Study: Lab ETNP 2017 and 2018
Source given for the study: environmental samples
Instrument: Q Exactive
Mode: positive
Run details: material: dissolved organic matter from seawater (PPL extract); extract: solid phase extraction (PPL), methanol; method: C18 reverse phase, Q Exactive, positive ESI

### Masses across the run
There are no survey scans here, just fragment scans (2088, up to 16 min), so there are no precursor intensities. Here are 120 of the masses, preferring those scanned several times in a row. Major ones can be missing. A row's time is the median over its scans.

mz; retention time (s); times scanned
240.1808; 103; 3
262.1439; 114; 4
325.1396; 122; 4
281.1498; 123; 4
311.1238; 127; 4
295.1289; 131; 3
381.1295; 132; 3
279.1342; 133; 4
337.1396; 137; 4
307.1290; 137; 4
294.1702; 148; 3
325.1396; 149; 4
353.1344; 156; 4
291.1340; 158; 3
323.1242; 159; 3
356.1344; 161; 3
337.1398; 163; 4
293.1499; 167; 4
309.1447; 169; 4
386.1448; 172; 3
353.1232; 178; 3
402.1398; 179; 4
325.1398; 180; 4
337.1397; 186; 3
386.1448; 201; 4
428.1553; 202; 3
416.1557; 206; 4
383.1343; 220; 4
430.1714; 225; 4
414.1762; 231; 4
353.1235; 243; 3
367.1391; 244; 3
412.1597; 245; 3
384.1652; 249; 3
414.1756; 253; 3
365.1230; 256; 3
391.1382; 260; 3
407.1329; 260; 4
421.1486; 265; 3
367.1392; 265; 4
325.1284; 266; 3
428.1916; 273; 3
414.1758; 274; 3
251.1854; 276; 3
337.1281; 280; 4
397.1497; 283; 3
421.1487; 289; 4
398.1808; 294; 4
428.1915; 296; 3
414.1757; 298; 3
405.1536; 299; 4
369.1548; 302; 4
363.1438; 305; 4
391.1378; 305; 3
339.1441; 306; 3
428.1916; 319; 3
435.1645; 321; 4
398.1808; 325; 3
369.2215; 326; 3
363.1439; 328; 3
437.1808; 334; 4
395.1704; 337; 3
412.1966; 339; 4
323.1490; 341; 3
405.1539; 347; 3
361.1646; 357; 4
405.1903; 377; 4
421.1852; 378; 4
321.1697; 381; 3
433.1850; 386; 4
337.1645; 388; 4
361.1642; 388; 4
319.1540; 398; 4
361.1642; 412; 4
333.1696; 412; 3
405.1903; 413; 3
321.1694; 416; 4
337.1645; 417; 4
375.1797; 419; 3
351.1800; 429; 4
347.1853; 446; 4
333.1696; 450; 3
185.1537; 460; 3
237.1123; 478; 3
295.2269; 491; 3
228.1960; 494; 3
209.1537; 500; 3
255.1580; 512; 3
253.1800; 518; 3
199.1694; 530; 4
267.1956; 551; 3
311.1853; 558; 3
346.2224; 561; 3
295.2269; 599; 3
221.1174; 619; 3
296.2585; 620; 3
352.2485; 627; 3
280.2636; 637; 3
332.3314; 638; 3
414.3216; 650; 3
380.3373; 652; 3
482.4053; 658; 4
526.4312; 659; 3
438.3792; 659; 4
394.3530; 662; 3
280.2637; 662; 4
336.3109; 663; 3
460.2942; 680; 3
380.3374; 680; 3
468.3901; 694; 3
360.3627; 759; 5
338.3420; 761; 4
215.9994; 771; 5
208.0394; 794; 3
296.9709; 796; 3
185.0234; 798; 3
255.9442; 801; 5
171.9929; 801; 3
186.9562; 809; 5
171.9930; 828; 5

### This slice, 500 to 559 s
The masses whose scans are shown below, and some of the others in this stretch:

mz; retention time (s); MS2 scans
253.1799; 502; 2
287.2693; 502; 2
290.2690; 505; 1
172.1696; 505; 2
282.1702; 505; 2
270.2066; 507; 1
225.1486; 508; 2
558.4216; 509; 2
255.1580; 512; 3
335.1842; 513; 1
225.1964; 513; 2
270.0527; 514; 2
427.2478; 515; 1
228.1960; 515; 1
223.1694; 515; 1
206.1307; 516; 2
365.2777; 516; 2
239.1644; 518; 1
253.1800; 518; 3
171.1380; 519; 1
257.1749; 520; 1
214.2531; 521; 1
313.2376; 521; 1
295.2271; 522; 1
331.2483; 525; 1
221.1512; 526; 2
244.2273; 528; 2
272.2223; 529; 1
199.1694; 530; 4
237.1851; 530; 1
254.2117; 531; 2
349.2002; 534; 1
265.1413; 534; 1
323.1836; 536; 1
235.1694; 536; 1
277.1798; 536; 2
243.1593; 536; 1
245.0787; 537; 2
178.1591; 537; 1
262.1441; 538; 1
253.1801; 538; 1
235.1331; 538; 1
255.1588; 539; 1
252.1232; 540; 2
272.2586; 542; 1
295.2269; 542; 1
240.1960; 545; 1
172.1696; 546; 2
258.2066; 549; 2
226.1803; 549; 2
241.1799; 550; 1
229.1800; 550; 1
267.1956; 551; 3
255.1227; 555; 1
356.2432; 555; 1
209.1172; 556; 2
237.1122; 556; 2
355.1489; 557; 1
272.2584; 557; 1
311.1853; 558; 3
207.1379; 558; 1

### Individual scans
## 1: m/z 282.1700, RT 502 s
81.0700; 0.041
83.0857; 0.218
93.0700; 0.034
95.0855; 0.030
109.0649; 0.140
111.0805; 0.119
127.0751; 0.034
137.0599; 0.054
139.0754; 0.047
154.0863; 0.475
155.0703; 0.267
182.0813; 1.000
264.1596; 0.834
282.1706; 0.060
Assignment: Likely formula C15H23NO4 ([M+H]+, ion C15H24NO4+).
Fragment ions:
  81.0700 C6H9+
  83.0857 C6H11+ (C9H13NO4 lost)
  109.0649 C7H9O+ (C8H15NO3 lost)
  111.0805 C7H11O+ (C8H13NO3 lost)
  137.0599 C8H9O2+ (C7H15NO2 lost)
  139.0754 C8H11O2+ (C7H13NO2 lost)
  154.0863 C8H12NO2+ (C7H12O2 lost)
  155.0703 C8H11O3+ (C7H13NO lost)
  182.0813 C9H12NO3+ (C6H12O lost)
  264.1596 C15H22NO3+ (H2O lost)
  282.1706 C15H24NO4+ precursor

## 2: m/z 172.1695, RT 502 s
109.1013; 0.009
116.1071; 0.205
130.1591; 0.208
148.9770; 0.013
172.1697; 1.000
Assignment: Likely formula C10H21NO ([M+H]+, ion C10H22NO+). Likely class: Carboxylic acids and derivatives.
Fragment ions:
  109.1013 C8H13+
  116.1071 C6H14NO+ (C4H8 lost)
  130.1591 C8H20N+ (C2H2O lost)
  172.1697 C10H22NO+ precursor
Chance of each structure for C10H21NO [M+H]+:
  N,N-Dibutylacetamide, CCCCN(CCCC)C(C)=O 0.17
  not listed 0.83

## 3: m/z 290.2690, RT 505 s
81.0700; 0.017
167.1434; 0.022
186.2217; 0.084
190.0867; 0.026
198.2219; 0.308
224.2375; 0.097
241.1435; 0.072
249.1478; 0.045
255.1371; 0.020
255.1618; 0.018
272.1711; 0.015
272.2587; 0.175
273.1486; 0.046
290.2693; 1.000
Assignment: Likely formula C16H35NO3 ([M+H]+, ion C16H36NO3+). Likely class: Organonitrogen compounds.
Fragment ions:
  81.0700 C6H9+
  186.2217 C12H28N+ (C4H8O3 lost)
  198.2219 C13H28N+ (C3H8O3 lost)
  224.2375 C15H30N+
  272.2587 C16H34NO2+ (H2O lost)
  290.2693 C16H36NO3+ precursor
Chance of each structure for C16H35NO3 [M+H]+:
  2-(dodecylamino)-2-(hydroxymethyl)propane-1,3-diol, CCCCCCCCCCCCNC(CO)(CO)CO 0.36
  not listed 0.64

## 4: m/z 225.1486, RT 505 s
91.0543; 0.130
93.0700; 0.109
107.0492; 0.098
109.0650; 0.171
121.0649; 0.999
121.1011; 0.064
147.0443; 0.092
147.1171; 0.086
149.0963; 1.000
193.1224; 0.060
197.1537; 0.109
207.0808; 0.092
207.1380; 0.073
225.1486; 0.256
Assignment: The ion is C13H21O3+.
Fragment ions:
  91.0543 C7H7+ (C6H14O3 lost)
  93.0700 C7H9+ (C6H12O3 lost)
  107.0492 C7H7O+ (C6H14O2 lost)
  109.0650 C7H9O+ (C6H12O2 lost)
  121.0649 C8H9O+ (C5H12O2 lost)
  121.1011 C9H13+ (C4H8O3 lost)
  147.1171 C11H15+ (C2H6O3 lost)
  149.0963 C10H13O+ (C3H8O2 lost)
  193.1224 C12H17O2+ (CH4O lost)
  197.1537 C12H21O2+ (CO lost)
  207.1380 C13H19O2+ (H2O lost)
  225.1486 C13H21O3+ precursor

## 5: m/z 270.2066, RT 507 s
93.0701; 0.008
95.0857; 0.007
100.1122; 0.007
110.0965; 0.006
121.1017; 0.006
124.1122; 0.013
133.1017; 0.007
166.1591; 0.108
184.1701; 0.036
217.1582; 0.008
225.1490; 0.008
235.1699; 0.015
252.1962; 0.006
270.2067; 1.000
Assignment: The ion is C15H28NO3+.
Fragment ions:
  93.0701 C7H9+ (C8H19NO3 lost)
  95.0857 C7H11+ (C8H17NO3 lost)
  100.1122 C6H14N+ (C9H14O3 lost)
  110.0965 C7H12N+ (C8H16O3 lost)
  121.1017 C9H13+ (C6H15NO3 lost)
  124.1122 C8H14N+ (C7H14O3 lost)
  133.1017 C10H13+
  166.1591 C11H20N+ (C4H8O3 lost)
  184.1701 C11H22NO+ (C4H6O2 lost)
  217.1582 C15H21O+ (2 H2O + NH3 lost)
  225.1490 C13H21O3+ (C2H7N lost)
  235.1699 C15H23O2+ (H2O + NH3 lost)
  252.1962 C15H26NO2+ (H2O lost)
  270.2067 C15H28NO3+ precursor

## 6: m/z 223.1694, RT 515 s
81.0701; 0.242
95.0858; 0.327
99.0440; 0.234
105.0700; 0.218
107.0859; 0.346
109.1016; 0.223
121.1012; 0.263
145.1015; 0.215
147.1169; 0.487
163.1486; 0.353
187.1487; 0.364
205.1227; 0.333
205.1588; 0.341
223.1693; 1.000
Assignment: The ion is C14H23O2+.
Fragment ions:
  81.0701 C6H9+ (C8H14O2 lost)
  95.0858 C7H11+ (C7H12O2 lost)
  99.0440 C5H7O2+ (C9H16 lost)
  105.0700 C8H9+ (C6H14O2 lost)
  107.0859 C8H11+ (C6H12O2 lost)
  109.1016 C8H13+ (C6H10O2 lost)
  121.1012 C9H13+ (C5H10O2 lost)
  145.1015 C11H13+
  147.1169 C11H15+ (C3H8O2 lost)
  163.1486 C12H19+ (C2H4O2 lost)
  187.1487 C14H19+ (2 H2O lost)
  205.1588 C14H21O+ (H2O lost)
  223.1693 C14H23O2+ precursor

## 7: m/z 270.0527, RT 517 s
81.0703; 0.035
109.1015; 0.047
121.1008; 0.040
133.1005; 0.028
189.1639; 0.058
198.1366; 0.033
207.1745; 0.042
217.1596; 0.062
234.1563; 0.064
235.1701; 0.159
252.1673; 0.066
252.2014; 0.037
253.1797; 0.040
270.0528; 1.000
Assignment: Fragments with one fitting formula: 81.0703 C6H9+.

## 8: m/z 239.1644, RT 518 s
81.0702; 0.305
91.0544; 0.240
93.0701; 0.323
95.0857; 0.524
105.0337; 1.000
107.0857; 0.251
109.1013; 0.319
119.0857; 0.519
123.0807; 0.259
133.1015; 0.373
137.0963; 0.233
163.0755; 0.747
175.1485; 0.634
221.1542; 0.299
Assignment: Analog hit: Brassylic acid | O=C(O)CCCCCCCCCCCC(=O)O | [M+H-H2O]+ | delta +12.0000 | +C. That gives C14H23O3+. The scaffold is a hypothesis.
Fragment ions:
  81.0702 C6H9+ (C8H14O3 lost)
  91.0544 C7H7+ (C7H16O3 lost)
  93.0701 C7H9+ (C7H14O3 lost)
  95.0857 C7H11+ (C7H12O3 lost)
  107.0857 C8H11+ (C6H12O3 lost)
  109.1013 C8H13+ (C6H10O3 lost)
  119.0857 C9H11+ (C5H12O3 lost)
  123.0807 C8H11O+ (C6H12O2 lost)
  133.1015 C10H13+ (C4H10O3 lost)
  137.0963 C9H13O+ (C5H10O2 lost)
  175.1485 C13H19+ (CH2O2 + H2O lost)
  221.1542 C14H21O2+ (H2O lost)

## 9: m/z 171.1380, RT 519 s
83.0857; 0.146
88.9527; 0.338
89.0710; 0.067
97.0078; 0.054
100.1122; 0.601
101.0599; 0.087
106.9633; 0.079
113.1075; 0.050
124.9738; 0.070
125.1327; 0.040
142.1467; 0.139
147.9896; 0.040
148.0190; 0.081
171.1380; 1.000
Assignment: Likely formula C10H18O2 ([M+H]+, ion C10H19O2+).

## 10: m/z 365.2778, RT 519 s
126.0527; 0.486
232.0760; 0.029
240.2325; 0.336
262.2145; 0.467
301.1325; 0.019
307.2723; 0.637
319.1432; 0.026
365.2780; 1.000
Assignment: [M+Na]+ of C19H38N2O3: Lauramidopropyl betaine, CCCCCCCCCCCC(=O)NCCC[N+](C)(C)CC(=O)[O-], or an isomer much like it. Likely class: Carboxylic acids and derivatives.
Fragment ions:
  126.0527 C4H9NNaO2+
  240.2325 C15H30NO+ (C4H8NNaO2 lost)
  262.2145 C15H29NNaO+ (C4H9NO2 lost)
  307.2723 C17H36N2NaO+ (C2H2O2 lost)
  365.2780 C19H38N2NaO3+ precursor

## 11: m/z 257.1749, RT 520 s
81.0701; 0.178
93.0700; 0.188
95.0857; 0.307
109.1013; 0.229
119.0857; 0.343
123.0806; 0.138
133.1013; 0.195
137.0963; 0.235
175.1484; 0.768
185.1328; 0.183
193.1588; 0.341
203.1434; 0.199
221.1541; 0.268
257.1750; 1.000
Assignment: Tentatively the lipid FA 14:2;O2 (C14H24O4, [M+H]+).
Fragment ions:
  81.0701 C6H9+ (C8H16O4 lost)
  93.0700 C7H9+ (C7H16O4 lost)
  95.0857 C7H11+ (C7H14O4 lost)
  109.1013 C8H13+ (C6H12O4 lost)
  119.0857 C9H11+
  123.0806 C8H11O+ (C6H14O3 lost)
  133.1013 C10H13+
  137.0963 C9H13O+ (C5H12O3 lost)
  175.1484 C13H19+
  185.1328 C14H17+
  193.1588 C13H21O+ (CH2O2 + H2O lost)
  203.1434 C14H19O+ (3 H2O lost)
  221.1541 C14H21O2+ (2 H2O lost)
  257.1750 C14H25O4+ precursor

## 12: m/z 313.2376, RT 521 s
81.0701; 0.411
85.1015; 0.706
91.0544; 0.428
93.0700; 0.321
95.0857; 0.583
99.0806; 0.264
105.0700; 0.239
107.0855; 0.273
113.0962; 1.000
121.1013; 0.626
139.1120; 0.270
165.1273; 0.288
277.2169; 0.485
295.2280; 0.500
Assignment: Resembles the [M+H-H2O]+ spectrum of FA 18:2;O3 (m/z 311.2217); the precursor differs by +H2. That gives C18H33O4+. Treat the relationship as a lead only.
Fragment ions:
  81.0701 C6H9+
  85.1015 C6H13+
  91.0544 C7H7+
  93.0700 C7H9+
  95.0857 C7H11+
  99.0806 C6H11O+
  105.0700 C8H9+
  107.0855 C8H11+
  113.0962 C7H13O+
  121.1013 C9H13+ (C9H20O4 lost)
  139.1120 C9H15O+ (C9H18O3 lost)
  165.1273 C11H17O+ (C7H16O3 lost)
  277.2169 C18H29O2+ (2 H2O lost)
  295.2280 C18H31O3+ (H2O lost)

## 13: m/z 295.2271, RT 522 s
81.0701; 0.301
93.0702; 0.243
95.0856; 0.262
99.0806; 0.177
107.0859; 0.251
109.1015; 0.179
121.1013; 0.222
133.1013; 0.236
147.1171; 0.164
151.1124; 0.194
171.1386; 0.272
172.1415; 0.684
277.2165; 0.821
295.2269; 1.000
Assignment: The ion is C18H31O3+.
Fragment ions:
  81.0701 C6H9+
  93.0702 C7H9+
  95.0856 C7H11+
  99.0806 C6H11O+ (C12H20O2 lost)
  107.0859 C8H11+ (C10H20O3 lost)
  109.1015 C8H13+ (C10H18O3 lost)
  121.1013 C9H13+ (C9H18O3 lost)
  133.1013 C10H13+ (C8H18O3 lost)
  147.1171 C11H15+ (C7H16O3 lost)
  151.1124 C10H15O+ (C8H16O2 lost)
  171.1386 C10H19O2+ (C8H12O lost)
  277.2165 C18H29O2+ (H2O lost)
  295.2269 C18H31O3+ precursor

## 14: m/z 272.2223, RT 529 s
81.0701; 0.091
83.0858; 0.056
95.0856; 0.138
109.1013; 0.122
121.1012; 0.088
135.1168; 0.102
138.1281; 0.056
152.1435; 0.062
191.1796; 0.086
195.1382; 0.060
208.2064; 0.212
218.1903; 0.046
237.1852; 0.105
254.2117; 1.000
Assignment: Likely formula C15H29NO3 ([M+H]+, ion C15H30NO3+).
Fragment ions:
  81.0701 C6H9+ (C9H21NO3 lost)
  83.0858 C6H11+ (C9H19NO3 lost)
  95.0856 C7H11+ (C8H19NO3 lost)
  109.1013 C8H13+ (C7H17NO3 lost)
  121.1012 C9H13+
  135.1168 C10H15+
  138.1281 C9H16N+ (C6H14O3 lost)
  152.1435 C10H18N+ (C5H12O3 lost)
  191.1796 C14H23+
  195.1382 C12H19O2+
  208.2064 C14H26N+ (CH2O2 + H2O lost)
  218.1903 C15H24N+ (3 H2O lost)
  237.1852 C15H25O2+ (H2O + NH3 lost)
  254.2117 C15H28NO2+ (H2O lost)
Chance of each structure for C15H29NO3 [M+H]+:
  15-amino-15-oxopentadecanoic acid, NC(=O)CCCCCCCCCCCCCC(=O)O (in silico) 0.16
  not listed 0.84

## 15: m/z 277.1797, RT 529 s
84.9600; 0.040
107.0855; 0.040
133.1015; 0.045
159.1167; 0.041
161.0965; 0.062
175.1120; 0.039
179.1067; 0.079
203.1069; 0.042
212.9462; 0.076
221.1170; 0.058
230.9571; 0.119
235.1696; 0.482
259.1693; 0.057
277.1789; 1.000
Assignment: The ion is C17H25O3+.
Fragment ions:
  107.0855 C8H11+ (C9H14O3 lost)
  133.1015 C10H13+ (C7H12O3 lost)
  159.1167 C12H15+ (C5H10O3 lost)
  161.0965 C11H13O+ (C6H12O2 lost)
  175.1120 C12H15O+ (C5H10O2 lost)
  179.1067 C11H15O2+ (C6H10O lost)
  203.1069 C13H15O2+ (C4H10O lost)
  221.1170 C13H17O3+ (C4H8 lost)
  235.1696 C15H23O2+ (C2H2O lost)
  259.1693 C17H23O2+ (H2O lost)
  277.1789 C17H25O3+ precursor

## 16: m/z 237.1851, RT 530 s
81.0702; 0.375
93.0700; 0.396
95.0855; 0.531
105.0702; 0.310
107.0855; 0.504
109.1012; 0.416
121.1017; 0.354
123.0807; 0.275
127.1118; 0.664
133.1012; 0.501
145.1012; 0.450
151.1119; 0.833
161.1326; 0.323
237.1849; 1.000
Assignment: Likely formula C15H24O2 ([M+H]+, ion C15H25O2+).
Fragment ions:
  81.0702 C6H9+ (C9H16O2 lost)
  93.0700 C7H9+ (C8H16O2 lost)
  95.0855 C7H11+ (C8H14O2 lost)
  105.0702 C8H9+ (C7H16O2 lost)
  107.0855 C8H11+ (C7H14O2 lost)
  109.1012 C8H13+ (C7H12O2 lost)
  121.1017 C9H13+ (C6H12O2 lost)
  123.0807 C8H11O+ (C7H14O lost)
  127.1118 C8H15O+ (C7H10O lost)
  133.1012 C10H13+ (C5H12O2 lost)
  151.1119 C10H15O+ (C5H10O lost)
  161.1326 C12H17+ (C3H8O2 lost)
  237.1849 C15H25O2+ precursor

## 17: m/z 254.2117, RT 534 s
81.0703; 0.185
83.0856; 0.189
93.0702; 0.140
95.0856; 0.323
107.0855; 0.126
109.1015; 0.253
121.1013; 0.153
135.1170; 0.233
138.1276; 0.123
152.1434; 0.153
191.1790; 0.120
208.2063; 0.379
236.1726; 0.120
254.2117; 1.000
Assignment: Appears at about the same time as scan 14, and the two masses fit one molecule, C15H29NO3, as [M+H]+ there and [M+H-H2O]+ here. The ion is then C15H28NO2+.
Fragment ions:
  81.0703 C6H9+ (C9H19NO2 lost)
  83.0856 C6H11+ (C9H17NO2 lost)
  93.0702 C7H9+ (C8H19NO2 lost)
  95.0856 C7H11+ (C8H17NO2 lost)
  107.0855 C8H11+ (C7H17NO2 lost)
  109.1015 C8H13+ (C7H15NO2 lost)
  121.1013 C9H13+ (C6H15NO2 lost)
  135.1170 C10H15+ (C5H13NO2 lost)
  138.1276 C9H16N+ (C6H12O2 lost)
  152.1434 C10H18N+ (C5H10O2 lost)
  191.1790 C14H23+ (CH5NO2 lost)
  208.2063 C14H26N+ (CH2O2 lost)
  254.2117 C15H28NO2+ precursor

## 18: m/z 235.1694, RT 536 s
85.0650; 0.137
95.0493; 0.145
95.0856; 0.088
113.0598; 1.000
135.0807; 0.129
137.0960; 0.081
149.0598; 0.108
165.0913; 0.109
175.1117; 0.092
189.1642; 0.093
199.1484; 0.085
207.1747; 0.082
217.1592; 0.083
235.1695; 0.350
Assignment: The ion is C15H23O2+.
Fragment ions:
  85.0650 C5H9O+ (C10H14O lost)
  95.0493 C6H7O+ (C9H16O lost)
  95.0856 C7H11+ (C8H12O2 lost)
  113.0598 C6H9O2+ (C9H14 lost)
  135.0807 C9H11O+ (C6H12O lost)
  137.0960 C9H13O+ (C6H10O lost)
  149.0598 C9H9O2+ (C6H14 lost)
  165.0913 C10H13O2+ (C5H10 lost)
  175.1117 C12H15O+ (C3H8O lost)
  189.1642 C14H21+ (CH2O2 lost)
  199.1484 C15H19+ (2 H2O lost)
  207.1747 C14H23O+ (CO lost)
  217.1592 C15H21O+ (H2O lost)
  235.1695 C15H23O2+ precursor

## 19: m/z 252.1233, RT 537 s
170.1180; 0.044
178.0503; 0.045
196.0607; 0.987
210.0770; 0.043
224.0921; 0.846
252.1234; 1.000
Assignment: The ion is C13H18NO4+. Likely class: Pyridines and derivatives.
Fragment ions:
  170.1180 C9H16NO2+ (C4H2O2 lost)
  178.0503 C9H8NO3+ (C4H10O lost)
  196.0607 C9H10NO4+ (C4H8 lost)
  210.0770 C10H12NO4+ (C3H6 lost)
  224.0921 C11H14NO4+ (C2H4 lost)
  252.1234 C13H18NO4+ precursor

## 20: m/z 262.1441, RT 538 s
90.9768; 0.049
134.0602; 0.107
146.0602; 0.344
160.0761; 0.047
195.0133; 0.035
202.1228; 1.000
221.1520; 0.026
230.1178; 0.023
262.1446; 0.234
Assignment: The ion is C15H20NO3+. Likely class: Carboxylic acids and derivatives.
Fragment ions:
  134.0602 C8H8NO+ (C7H12O2 lost)
  146.0602 C9H8NO+ (C6H12O2 lost)
  160.0761 C10H10NO+ (C5H10O2 lost)
  202.1228 C13H16NO+ (C2H4O2 lost)
  262.1446 C15H20NO3+ precursor

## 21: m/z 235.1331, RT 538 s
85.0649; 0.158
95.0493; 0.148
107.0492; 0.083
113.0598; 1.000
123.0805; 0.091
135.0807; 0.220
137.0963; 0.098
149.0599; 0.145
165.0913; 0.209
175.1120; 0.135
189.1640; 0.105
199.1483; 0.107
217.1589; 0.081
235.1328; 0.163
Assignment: The ion is C14H19O3+.
Fragment ions:
  85.0649 C5H9O+ (C9H10O2 lost)
  95.0493 C6H7O+ (C8H12O2 lost)
  107.0492 C7H7O+ (C7H12O2 lost)
  113.0598 C6H9O2+ (C8H10O lost)
  123.0805 C8H11O+ (C6H8O2 lost)
  135.0807 C9H11O+ (C5H8O2 lost)
  137.0963 C9H13O+ (C5H6O2 lost)
  149.0599 C9H9O2+ (C5H10O lost)
  165.0913 C10H13O2+ (C4H6O lost)
  175.1120 C12H15O+ (C2H4O2 lost)
  235.1328 C14H19O3+ precursor

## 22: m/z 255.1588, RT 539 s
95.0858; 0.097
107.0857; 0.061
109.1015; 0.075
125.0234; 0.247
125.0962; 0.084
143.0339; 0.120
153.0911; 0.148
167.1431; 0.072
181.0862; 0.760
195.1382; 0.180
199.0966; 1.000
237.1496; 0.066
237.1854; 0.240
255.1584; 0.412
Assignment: The ion is C14H23O4+.
Fragment ions:
  95.0858 C7H11+ (C7H12O4 lost)
  107.0857 C8H11+ (C6H12O4 lost)
  109.1015 C8H13+ (C6H10O4 lost)
  125.0234 C6H5O3+ (C8H18O lost)
  125.0962 C8H13O+ (C6H10O3 lost)
  143.0339 C6H7O4+ (C8H16 lost)
  153.0911 C9H13O2+ (C5H10O2 lost)
  167.1431 C11H19O+ (C3H4O3 lost)
  181.0862 C10H13O3+ (C4H10O lost)
  195.1382 C12H19O2+ (C2H4O2 lost)
  199.0966 C10H15O4+ (C4H8 lost)
  237.1496 C14H21O3+ (H2O lost)
  255.1584 C14H23O4+ precursor

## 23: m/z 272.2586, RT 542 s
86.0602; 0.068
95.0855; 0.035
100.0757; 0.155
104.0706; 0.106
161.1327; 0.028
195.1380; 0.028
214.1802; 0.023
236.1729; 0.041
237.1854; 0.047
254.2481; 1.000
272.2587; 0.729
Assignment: Likely formula C16H33NO2 ([M+H]+, ion C16H34NO2+).
Fragment ions:
  86.0602 C4H8NO+ (C12H26O lost)
  100.0757 C5H10NO+ (C11H24O lost)
  104.0706 C4H10NO2+ (C12H24 lost)
  254.2481 C16H32NO+ (H2O lost)
  272.2587 C16H34NO2+ precursor
Chance of each structure for C16H33NO2 [M+H]+:
  CCCCCCCCCCCCN1CCOC(O)C1 (in silico) 0.11
  not listed 0.89

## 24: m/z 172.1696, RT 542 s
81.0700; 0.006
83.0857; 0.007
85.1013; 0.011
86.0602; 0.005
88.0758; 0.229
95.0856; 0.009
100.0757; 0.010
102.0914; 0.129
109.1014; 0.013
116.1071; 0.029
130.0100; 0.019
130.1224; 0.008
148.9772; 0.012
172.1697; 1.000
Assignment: Likely formula C10H21NO ([M+H]+, ion C10H22NO+).
Fragment ions:
  85.1013 C6H13+ (C4H9NO lost)
  88.0758 C4H10NO+ (C6H12 lost)
  95.0856 C7H11+
  100.0757 C5H10NO+ (C5H12 lost)
  102.0914 C5H12NO+ (C5H10 lost)
  109.1014 C8H13+
  116.1071 C6H14NO+ (C4H8 lost)
  172.1697 C10H22NO+ precursor
Chance of each structure for C10H21NO [M+H]+:
  Decanamide, CCCCCCCCCC(N)=O 0.20
  not listed 0.80

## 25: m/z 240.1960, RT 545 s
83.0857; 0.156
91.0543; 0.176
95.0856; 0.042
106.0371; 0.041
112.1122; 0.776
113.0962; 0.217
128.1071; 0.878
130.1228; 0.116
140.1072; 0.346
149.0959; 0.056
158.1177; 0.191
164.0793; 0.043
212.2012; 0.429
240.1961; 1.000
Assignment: The ion is C14H26NO2+.
Fragment ions:
  83.0857 C6H11+ (C8H15NO2 lost)
  91.0543 C7H7+
  95.0856 C7H11+ (C7H15NO2 lost)
  112.1122 C7H14N+ (C7H12O2 lost)
  113.0962 C7H13O+ (C7H13NO lost)
  128.1071 C7H14NO+ (C7H12O lost)
  130.1228 C7H16NO+ (C7H10O lost)
  140.1072 C8H14NO+ (C6H12O lost)
  158.1177 C8H16NO2+ (C6H10 lost)
  212.2012 C13H26NO+ (CO lost)
  240.1961 C14H26NO2+ precursor

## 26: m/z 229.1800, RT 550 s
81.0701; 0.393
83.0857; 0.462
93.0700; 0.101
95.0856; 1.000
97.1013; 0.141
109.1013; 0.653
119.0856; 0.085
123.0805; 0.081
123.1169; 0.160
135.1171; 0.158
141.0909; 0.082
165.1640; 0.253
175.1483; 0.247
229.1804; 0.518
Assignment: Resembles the [M+H-H2O]+ spectrum of Brassylic acid (O=C(O)CCCCCCCCCCCC(=O)O, m/z 227.1642); the precursor differs by +H2. Ion formula C13H25O3+. Probably two more hydrogens (a reduced form); the site is not known. The formula is firmer than the structure.
Fragment ions:
  81.0701 C6H9+ (C7H16O3 lost)
  83.0857 C6H11+ (C7H14O3 lost)
  93.0700 C7H9+
  95.0856 C7H11+ (C6H14O3 lost)
  97.1013 C7H13+ (C6H12O3 lost)
  109.1013 C8H13+ (C5H12O3 lost)
  119.0856 C9H11+
  123.1169 C9H15+ (C4H10O3 lost)
  135.1171 C10H15+
  165.1640 C12H21+ (CH2O2 + H2O lost)
  175.1483 C13H19+ (3 H2O lost)
  229.1804 C13H25O3+ precursor

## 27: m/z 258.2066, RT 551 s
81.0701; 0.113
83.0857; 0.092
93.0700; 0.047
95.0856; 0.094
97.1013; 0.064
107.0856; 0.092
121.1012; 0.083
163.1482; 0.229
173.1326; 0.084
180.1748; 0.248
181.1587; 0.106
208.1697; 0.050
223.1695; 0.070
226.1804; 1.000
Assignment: The ion is C14H28NO3+. Likely class: Fatty Acyls.
Fragment ions:
  81.0701 C6H9+ (C8H19NO3 lost)
  83.0857 C6H11+ (C8H17NO3 lost)
  93.0700 C7H9+
  95.0856 C7H11+ (C7H17NO3 lost)
  97.1013 C7H13+ (C7H15NO3 lost)
  107.0856 C8H11+
  121.1012 C9H13+
  163.1482 C12H19+
  173.1326 C13H17+
  180.1748 C12H22N+ (C2H6O3 lost)
  181.1587 C12H21O+ (C2H7NO2 lost)
  208.1697 C13H22NO+
  223.1695 C14H23O2+ (H2O + NH3 lost)
  226.1804 C13H24NO2+ (CH4O lost)

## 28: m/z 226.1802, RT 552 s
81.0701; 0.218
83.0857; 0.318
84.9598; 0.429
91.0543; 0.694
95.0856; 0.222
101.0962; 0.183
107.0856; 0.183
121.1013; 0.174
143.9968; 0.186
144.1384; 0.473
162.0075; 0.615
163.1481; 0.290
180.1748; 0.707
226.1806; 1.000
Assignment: The ion is C13H24NO2+.
Fragment ions:
  81.0701 C6H9+ (C7H15NO2 lost)
  83.0857 C6H11+ (C7H13NO2 lost)
  91.0543 C7H7+
  95.0856 C7H11+ (C6H13NO2 lost)
  101.0962 C6H13O+ (C7H11NO lost)
  107.0856 C8H11+ (C5H13NO2 lost)
  121.1013 C9H13+ (C4H11NO2 lost)
  144.1384 C8H18NO+ (C5H6O lost)
  163.1481 C12H19+ (CH5NO2 lost)
  180.1748 C12H22N+ (CH2O2 lost)
  226.1806 C13H24NO2+ precursor
Chance of each structure:
  13-amino-13-oxotridecanoic acid, NC(=O)CCCCCCCCCCCC(=O)O as [M+H-H2O]+ (in silico) 0.07
  12-cyanododecanoic acid, N#CCCCCCCCCCCCC(=O)O as [M+H]+ 0.04
  not listed 0.89

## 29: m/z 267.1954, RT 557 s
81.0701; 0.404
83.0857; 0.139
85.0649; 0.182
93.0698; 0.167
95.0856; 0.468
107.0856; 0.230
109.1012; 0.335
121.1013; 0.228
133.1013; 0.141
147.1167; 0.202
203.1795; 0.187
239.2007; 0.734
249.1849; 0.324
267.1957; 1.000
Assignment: The ion is C16H27O3+.
Fragment ions:
  81.0701 C6H9+ (C10H18O3 lost)
  83.0857 C6H11+ (C10H16O3 lost)
  85.0649 C5H9O+ (C11H18O2 lost)
  93.0698 C7H9+ (C9H18O3 lost)
  95.0856 C7H11+ (C9H16O3 lost)
  107.0856 C8H11+ (C8H16O3 lost)
  109.1012 C8H13+ (C8H14O3 lost)
  121.1013 C9H13+ (C7H14O3 lost)
  133.1013 C10H13+ (C6H14O3 lost)
  147.1167 C11H15+ (C5H12O3 lost)
  203.1795 C15H23+ (CH2O2 + H2O lost)
  239.2007 C15H27O2+ (CO lost)
  249.1849 C16H25O2+ (H2O lost)
  267.1957 C16H27O3+ precursor

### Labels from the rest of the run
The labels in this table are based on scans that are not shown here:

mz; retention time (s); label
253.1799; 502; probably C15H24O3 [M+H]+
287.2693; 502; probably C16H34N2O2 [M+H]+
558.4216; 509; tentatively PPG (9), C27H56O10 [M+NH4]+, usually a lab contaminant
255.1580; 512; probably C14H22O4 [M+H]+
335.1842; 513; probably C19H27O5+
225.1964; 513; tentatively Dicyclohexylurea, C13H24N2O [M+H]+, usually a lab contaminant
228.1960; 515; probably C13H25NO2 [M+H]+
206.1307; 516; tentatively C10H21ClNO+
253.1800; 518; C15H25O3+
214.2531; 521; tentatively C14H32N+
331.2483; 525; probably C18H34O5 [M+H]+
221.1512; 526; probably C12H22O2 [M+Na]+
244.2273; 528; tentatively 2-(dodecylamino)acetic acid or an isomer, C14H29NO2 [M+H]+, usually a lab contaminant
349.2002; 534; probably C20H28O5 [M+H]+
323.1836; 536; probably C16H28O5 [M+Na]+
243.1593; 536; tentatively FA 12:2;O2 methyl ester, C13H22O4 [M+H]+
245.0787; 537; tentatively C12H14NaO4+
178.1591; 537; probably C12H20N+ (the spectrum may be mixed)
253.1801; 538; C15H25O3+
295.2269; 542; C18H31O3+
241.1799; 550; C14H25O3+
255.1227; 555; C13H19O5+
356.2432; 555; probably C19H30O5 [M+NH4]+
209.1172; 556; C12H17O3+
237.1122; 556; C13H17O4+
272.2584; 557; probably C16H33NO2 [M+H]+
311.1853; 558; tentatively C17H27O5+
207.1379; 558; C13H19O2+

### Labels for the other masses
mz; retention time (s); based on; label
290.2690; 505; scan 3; probably C16H35NO3 [M+H]+
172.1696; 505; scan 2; probably C10H21NO [M+H]+
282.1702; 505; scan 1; probably C15H23NO4 [M+H]+
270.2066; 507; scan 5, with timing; probably [M+NH4]+ of the molecule that gives 253.1799 (C15H24O3)
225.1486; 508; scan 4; C13H21O3+
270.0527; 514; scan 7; unlabelled
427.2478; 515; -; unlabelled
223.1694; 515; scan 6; C14H23O2+
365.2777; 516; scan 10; Lauramidopropyl betaine or an isomer, C19H38N2O3 [M+Na]+, usually a lab contaminant
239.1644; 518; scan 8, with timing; probably [M+H-H2O]+ of the molecule that gives 257.1749 (tentatively FA 14:2;O2)
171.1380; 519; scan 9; probably C10H18O2 [M+H]+
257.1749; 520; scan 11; tentatively FA 14:2;O2, C14H24O4 [M+H]+
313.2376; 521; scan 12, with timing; probably [M+H-H2O]+ of the molecule that gives 331.2483 (C18H34O5)
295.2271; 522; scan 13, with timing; probably [M+H-2H2O]+ of the molecule that gives 331.2483 (C18H34O5)
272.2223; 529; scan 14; probably C15H29NO3 [M+H]+
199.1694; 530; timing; probably [M+H]+ of the molecule that gives 221.1512 (C12H22O2)
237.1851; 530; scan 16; probably C15H24O2 [M+H]+
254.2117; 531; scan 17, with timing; probably [M+NH4]+ of the molecule that gives 237.1851 (C15H24O2)
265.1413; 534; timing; probably [M+Na]+ of the molecule that gives 243.1593 (tentatively FA 12:2;O2 methyl ester)
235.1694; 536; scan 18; C15H23O2+
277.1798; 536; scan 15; C17H25O3+
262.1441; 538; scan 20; C15H20NO3+
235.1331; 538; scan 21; C14H19O3+
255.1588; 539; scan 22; C14H23O4+
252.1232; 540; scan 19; C13H18NO4+
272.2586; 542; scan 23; probably C16H33NO2 [M+H]+
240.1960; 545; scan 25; C14H26NO2+
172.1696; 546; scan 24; probably C10H21NO [M+H]+
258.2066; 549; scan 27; C14H28NO3+
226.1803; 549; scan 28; C13H24NO2+
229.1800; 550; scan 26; C13H25O3+
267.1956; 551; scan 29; C16H27O3+
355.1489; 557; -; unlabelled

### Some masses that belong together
- At 502 s, 2 masses probably come from one molecule, C15H24O3: 253.1799 [M+H]+ and 270.2066 [M+NH4]+.
- At 520 s, 2 masses probably come from one molecule, tentatively FA 14:2;O2 (C14H24O4): 257.1749 [M+H]+ and 239.1644 [M+H-H2O]+.
- At 525 s, 3 masses probably come from one molecule, C18H34O5: 331.2483 [M+H]+, 313.2376 [M+H-H2O]+ and 295.2271 [M+H-2H2O]+.
- At 526 s, 2 masses probably come from one molecule, C12H22O2: 221.1512 [M+Na]+ and 199.1694 [M+H]+.
- At 530 s, 2 masses probably come from one molecule, C15H24O2: 237.1851 [M+H]+ and 254.2117 [M+NH4]+.
- At 536 s, 2 masses probably come from one molecule, tentatively FA 12:2;O2 methyl ester (C13H22O4): 243.1593 [M+H]+ and 265.1413 [M+Na]+.